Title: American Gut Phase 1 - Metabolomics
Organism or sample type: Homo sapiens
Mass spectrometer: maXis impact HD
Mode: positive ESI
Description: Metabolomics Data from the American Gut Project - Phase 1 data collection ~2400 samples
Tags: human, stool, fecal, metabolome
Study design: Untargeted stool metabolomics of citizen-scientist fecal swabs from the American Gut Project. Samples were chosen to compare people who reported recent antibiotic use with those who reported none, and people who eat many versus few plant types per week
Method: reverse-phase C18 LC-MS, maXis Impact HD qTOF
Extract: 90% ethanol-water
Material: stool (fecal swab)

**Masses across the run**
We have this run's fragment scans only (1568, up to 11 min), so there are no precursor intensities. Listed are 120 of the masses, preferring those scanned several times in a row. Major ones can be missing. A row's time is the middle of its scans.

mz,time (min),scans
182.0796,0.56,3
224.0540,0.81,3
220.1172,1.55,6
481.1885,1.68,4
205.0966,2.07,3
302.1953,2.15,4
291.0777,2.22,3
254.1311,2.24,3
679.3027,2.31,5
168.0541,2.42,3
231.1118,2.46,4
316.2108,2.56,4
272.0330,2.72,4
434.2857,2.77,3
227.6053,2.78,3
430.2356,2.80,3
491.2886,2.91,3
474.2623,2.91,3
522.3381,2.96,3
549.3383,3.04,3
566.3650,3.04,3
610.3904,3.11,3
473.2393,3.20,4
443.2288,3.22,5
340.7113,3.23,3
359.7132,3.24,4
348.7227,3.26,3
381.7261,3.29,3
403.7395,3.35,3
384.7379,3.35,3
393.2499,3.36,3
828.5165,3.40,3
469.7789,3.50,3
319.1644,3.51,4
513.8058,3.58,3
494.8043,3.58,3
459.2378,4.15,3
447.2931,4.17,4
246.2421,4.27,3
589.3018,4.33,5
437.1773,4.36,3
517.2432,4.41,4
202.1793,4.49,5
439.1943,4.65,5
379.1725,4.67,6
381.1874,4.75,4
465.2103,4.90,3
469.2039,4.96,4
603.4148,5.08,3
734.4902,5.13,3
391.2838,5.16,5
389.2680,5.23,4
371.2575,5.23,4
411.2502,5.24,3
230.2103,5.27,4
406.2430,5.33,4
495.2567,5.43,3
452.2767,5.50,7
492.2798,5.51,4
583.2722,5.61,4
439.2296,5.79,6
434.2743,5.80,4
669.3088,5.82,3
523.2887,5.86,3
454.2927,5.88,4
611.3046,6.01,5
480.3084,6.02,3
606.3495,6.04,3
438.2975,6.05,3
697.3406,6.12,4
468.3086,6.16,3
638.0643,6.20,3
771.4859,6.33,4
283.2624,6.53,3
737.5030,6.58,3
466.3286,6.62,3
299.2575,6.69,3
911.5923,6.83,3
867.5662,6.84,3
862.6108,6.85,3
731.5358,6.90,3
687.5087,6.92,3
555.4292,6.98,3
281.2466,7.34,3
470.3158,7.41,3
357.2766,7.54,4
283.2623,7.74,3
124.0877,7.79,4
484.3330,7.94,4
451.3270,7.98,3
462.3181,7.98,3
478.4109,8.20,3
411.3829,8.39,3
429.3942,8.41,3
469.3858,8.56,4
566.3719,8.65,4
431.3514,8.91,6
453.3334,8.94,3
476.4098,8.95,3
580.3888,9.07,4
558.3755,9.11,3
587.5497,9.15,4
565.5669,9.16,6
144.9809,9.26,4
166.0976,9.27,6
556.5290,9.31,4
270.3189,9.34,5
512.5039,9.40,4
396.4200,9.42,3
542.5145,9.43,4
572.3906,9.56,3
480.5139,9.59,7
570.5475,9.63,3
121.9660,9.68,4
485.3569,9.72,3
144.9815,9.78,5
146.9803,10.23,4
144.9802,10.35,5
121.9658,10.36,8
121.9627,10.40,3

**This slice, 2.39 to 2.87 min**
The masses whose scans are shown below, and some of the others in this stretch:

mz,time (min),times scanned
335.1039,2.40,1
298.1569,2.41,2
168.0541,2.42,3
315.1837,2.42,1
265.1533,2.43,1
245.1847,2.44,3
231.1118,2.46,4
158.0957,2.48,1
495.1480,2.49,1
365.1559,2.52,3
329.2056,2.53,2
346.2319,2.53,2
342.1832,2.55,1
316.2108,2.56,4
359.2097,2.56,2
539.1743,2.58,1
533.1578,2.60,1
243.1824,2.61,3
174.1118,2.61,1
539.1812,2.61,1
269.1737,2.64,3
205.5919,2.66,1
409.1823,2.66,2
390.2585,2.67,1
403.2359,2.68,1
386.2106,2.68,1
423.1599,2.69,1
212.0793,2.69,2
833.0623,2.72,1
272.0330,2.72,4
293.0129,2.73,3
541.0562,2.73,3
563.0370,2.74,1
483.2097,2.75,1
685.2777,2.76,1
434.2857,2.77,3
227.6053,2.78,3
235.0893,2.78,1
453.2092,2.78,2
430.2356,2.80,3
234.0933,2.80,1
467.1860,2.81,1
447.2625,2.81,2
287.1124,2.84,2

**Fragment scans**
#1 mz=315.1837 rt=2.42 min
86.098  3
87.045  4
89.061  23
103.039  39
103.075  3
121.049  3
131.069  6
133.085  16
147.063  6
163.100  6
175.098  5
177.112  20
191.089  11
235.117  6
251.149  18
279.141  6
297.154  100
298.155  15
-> Probably not a sample metabolite as such: magnesium adduct ion, MgC15H31O3S+.

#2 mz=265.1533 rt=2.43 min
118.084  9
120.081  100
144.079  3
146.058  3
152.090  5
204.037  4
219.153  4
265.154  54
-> C14H21N2O3+; most likely C14H20N2O3 as [M+H]+. No structure assigned. A better scan would help confirm this.
Ranked candidates for C14H20N2O3 [M+H]+: 15% Phenylalanylvaline, CC(C)C(NC(=O)C(N)Cc1ccccc1)C(=O)O; 85% not listed
Fragment ions: 265.154 C14H21N2O3+ (precursor); 120.081 C8H10N+ (C6H11NO3 lost)

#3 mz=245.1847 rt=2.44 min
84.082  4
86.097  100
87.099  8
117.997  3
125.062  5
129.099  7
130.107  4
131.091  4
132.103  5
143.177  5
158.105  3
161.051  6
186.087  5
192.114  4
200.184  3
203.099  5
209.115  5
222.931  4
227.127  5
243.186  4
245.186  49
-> C12H25N2O3+; most likely C12H24N2O3 as [M+H]+. No structure assigned. A better scan would help confirm this.
Ranked candidates for C12H24N2O3 [M+H]+: 21% Leucylleucine, CC(C)CC(N)C(=O)NC(CC(C)C)C(=O)O; 6% H-Leu-Ile-OH, CCC(C)C(NC(=O)C(N)CC(C)C)C(=O)O; 3% H-Ile-Leu-OH, CCC(C)C(N)C(=O)NC(CC(C)C)C(=O)O; 70% not listed
Fragment ions: 245.186 C12H25N2O3+ (precursor); 86.097 C5H12N+ (C7H13NO3 lost)

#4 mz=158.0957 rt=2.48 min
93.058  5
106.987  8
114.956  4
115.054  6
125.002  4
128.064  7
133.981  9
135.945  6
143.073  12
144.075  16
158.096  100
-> Ion formula C11H12N+; adduct and structure open. A better scan would help confirm this.

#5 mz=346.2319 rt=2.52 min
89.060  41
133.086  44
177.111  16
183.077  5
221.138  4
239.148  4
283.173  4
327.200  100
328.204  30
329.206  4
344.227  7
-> By mass alone: 133.086 C6H13O3+, 89.060 C4H9O2+. No formula scored well. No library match.

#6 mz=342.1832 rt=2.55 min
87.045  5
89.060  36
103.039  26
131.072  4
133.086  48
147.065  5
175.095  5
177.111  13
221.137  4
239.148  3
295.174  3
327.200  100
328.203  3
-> Probably not a sample metabolite as such: magnesium adduct ion, MgC18H28N3S+.

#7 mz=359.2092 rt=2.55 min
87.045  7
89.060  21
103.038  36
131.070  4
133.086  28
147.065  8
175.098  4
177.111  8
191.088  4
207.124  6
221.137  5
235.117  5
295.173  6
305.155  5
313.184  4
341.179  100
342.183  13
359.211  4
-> Probably not a sample metabolite as such: magnesium adduct ion, MgC17H35O4S+.

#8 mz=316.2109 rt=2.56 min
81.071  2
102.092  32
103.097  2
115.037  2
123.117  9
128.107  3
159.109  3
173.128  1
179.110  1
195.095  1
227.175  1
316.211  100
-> Tentative composition C16H30NO5+. This spectrum alone may not be enough to confirm it.
Fragment ions: 316.211 C16H30NO5+ (precursor); 128.107 C7H14NO+ (C9H16O4 lost); 123.117 C9H15+ (C7H15NO5 lost); 102.092 C5H12NO+

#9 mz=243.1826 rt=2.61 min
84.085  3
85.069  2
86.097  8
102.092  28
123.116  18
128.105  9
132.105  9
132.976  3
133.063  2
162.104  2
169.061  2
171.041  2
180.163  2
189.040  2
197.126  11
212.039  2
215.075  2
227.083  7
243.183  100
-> By mass alone: 123.116 C9H15+, 86.097 C5H12N+. No formula scored well. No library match.

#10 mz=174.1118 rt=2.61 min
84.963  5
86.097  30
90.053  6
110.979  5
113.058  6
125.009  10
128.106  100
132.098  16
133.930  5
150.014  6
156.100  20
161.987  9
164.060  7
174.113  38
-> C8H16NO3+; most likely C8H15NO3 as [M+H]+. No structure assigned. A better scan would help confirm this.
Ranked candidates for C8H15NO3 [M+H]+: 42% N-acetyl-l-leucine, CC(=O)NC(CC(C)C)C(=O)O; 8% N-Acetyl-allo-isoleucine, CCC(C)C(NC(C)=O)C(=O)O; 3% N-acetyl-d-norleucine, CCCCC(NC(C)=O)C(=O)O; 47% not listed
Fragment ions: 174.113 C8H16NO3+ (precursor); 128.106 C7H14NO+ (CH2O2 lost)

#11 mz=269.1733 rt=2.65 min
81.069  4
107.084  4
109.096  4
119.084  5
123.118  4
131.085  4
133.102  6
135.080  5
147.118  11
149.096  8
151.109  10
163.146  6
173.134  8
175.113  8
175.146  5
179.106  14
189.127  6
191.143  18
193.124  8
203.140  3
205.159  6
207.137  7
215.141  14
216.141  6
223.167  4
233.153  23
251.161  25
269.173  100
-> C15H25O4+; most likely C15H24O4 as [M+H]+. No structure assigned.

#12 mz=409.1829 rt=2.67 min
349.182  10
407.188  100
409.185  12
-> Ion formula C16H34KO9+; adduct and structure open. This ion alone may not settle the call. Some main peaks are unassigned, so the spectrum may be mixed.

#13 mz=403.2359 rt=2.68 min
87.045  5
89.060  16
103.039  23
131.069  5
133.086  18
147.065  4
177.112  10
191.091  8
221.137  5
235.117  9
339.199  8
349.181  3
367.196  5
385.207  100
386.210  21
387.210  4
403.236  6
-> Probably not a sample metabolite as such: magnesium adduct ion, MgC14H36N4O6Na+.

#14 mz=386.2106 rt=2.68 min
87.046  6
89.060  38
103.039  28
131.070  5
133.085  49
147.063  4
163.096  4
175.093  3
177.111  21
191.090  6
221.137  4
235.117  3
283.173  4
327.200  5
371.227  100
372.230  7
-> Probably not a sample metabolite as such: magnesium adduct ion, MgC13H34N2O9+.

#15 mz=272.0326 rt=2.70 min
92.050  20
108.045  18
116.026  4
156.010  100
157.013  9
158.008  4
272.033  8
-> By mass alone: 108.045 C6H6NO+, 92.050 C6H6N+. Candidate ion formulas, none certain: C9H10N3O5S+ 0.09. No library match.

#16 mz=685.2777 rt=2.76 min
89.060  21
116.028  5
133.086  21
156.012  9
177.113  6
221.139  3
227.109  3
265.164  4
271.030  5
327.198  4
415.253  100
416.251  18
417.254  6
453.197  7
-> By mass alone: 133.086 C6H13O3+, 89.060 C4H9O2+. No formula scored well. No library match.

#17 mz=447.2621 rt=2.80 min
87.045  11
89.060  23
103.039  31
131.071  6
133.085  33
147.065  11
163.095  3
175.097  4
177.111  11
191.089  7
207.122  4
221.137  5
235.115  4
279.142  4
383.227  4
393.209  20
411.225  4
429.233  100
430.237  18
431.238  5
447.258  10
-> By mass alone: 131.071 C6H11O3+, 103.039 C4H7O3+, 89.060 C4H9O2+, 87.045 C4H7O2+. No formula scored well. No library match.

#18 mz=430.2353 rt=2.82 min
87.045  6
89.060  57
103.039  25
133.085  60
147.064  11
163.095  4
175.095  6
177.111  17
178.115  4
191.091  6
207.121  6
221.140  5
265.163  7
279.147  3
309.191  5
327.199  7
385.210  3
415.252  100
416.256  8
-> By mass alone: 103.039 C4H7O3+, 89.060 C4H9O2+. No formula scored well. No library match.

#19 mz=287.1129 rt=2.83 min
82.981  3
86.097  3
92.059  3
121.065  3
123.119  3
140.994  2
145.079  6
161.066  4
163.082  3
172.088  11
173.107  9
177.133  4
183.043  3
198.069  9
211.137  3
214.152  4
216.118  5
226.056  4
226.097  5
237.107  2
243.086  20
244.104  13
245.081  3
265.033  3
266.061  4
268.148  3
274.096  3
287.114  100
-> Tentatively 10-(2-hydroxyethyl)-7,8-dimethylbenzo[g]pteridine-2,4-dione, Cc1cc2nc3c(=O)[nH]c(=O)nc-3n(CCO)c2cc1C (C14H14N4O3, [M+H]+).

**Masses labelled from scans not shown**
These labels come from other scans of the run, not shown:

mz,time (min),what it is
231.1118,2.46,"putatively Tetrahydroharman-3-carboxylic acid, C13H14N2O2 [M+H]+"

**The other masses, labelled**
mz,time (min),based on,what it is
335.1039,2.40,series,"probably an ethoxylated polymer, one of a series 44.026 Da apart in neutral mass"
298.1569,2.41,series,"probably an ethoxylated polymer, one of a series 44.026 Da apart in neutral mass"
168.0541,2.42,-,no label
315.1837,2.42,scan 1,"probably a magnesium adduct ion, in a PEG-type series, so probably a contaminant"
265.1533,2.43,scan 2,probably C14H20N2O3 [M+H]+
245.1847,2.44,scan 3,probably C12H24N2O3 [M+H]+
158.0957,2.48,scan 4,probably C11H12N+
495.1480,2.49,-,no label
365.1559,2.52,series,"probably an ethoxylated polymer, one of a series 44.026 Da apart in neutral mass"
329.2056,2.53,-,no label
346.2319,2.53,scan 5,no label
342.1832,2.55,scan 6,"probably a magnesium adduct ion, in a PEG-type series, so probably a contaminant"
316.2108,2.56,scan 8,tentatively C16H30NO5+
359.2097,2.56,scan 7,"probably a magnesium adduct ion, in a PEG-type series, so probably a contaminant"
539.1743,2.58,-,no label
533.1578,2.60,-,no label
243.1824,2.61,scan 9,no label
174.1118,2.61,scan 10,probably C8H15NO3 [M+H]+
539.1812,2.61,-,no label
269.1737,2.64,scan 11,probably C15H24O4 [M+H]+
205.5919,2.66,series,"probably an ethoxylated polymer, one of a series 44.026 Da apart in neutral mass"
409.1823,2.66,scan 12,"probably C16H34KO9+ (the spectrum may be mixed), in a PEG-type series, so probably a contaminant"
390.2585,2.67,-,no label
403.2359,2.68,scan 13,"probably a magnesium adduct ion, in a PEG-type series, so probably a contaminant"
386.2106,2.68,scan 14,"probably a magnesium adduct ion, in a PEG-type series, so probably a contaminant"
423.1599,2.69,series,"probably an ethoxylated polymer, one of a series 44.026 Da apart in neutral mass"
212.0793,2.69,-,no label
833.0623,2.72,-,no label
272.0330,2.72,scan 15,no label
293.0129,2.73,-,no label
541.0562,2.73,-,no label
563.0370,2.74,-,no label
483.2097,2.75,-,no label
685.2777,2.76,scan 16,no label
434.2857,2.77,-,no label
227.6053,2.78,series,"probably an ethoxylated polymer, one of a series 44.026 Da apart in neutral mass"
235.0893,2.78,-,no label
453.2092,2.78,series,"probably an ethoxylated polymer, one of a series 44.026 Da apart in neutral mass"
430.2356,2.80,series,"probably an ethoxylated polymer, one of a series 44.026 Da apart in neutral mass"
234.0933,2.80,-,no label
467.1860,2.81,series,"probably an ethoxylated polymer, one of a series 44.026 Da apart in neutral mass"
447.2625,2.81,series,"probably an ethoxylated polymer, one of a series 44.026 Da apart in neutral mass"
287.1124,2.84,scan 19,"tentatively 10-(2-hydroxyethyl)-7,8-dimethylbenzo[g]pteridine-2,4-dione, C14H14N4O3 [M+H]+"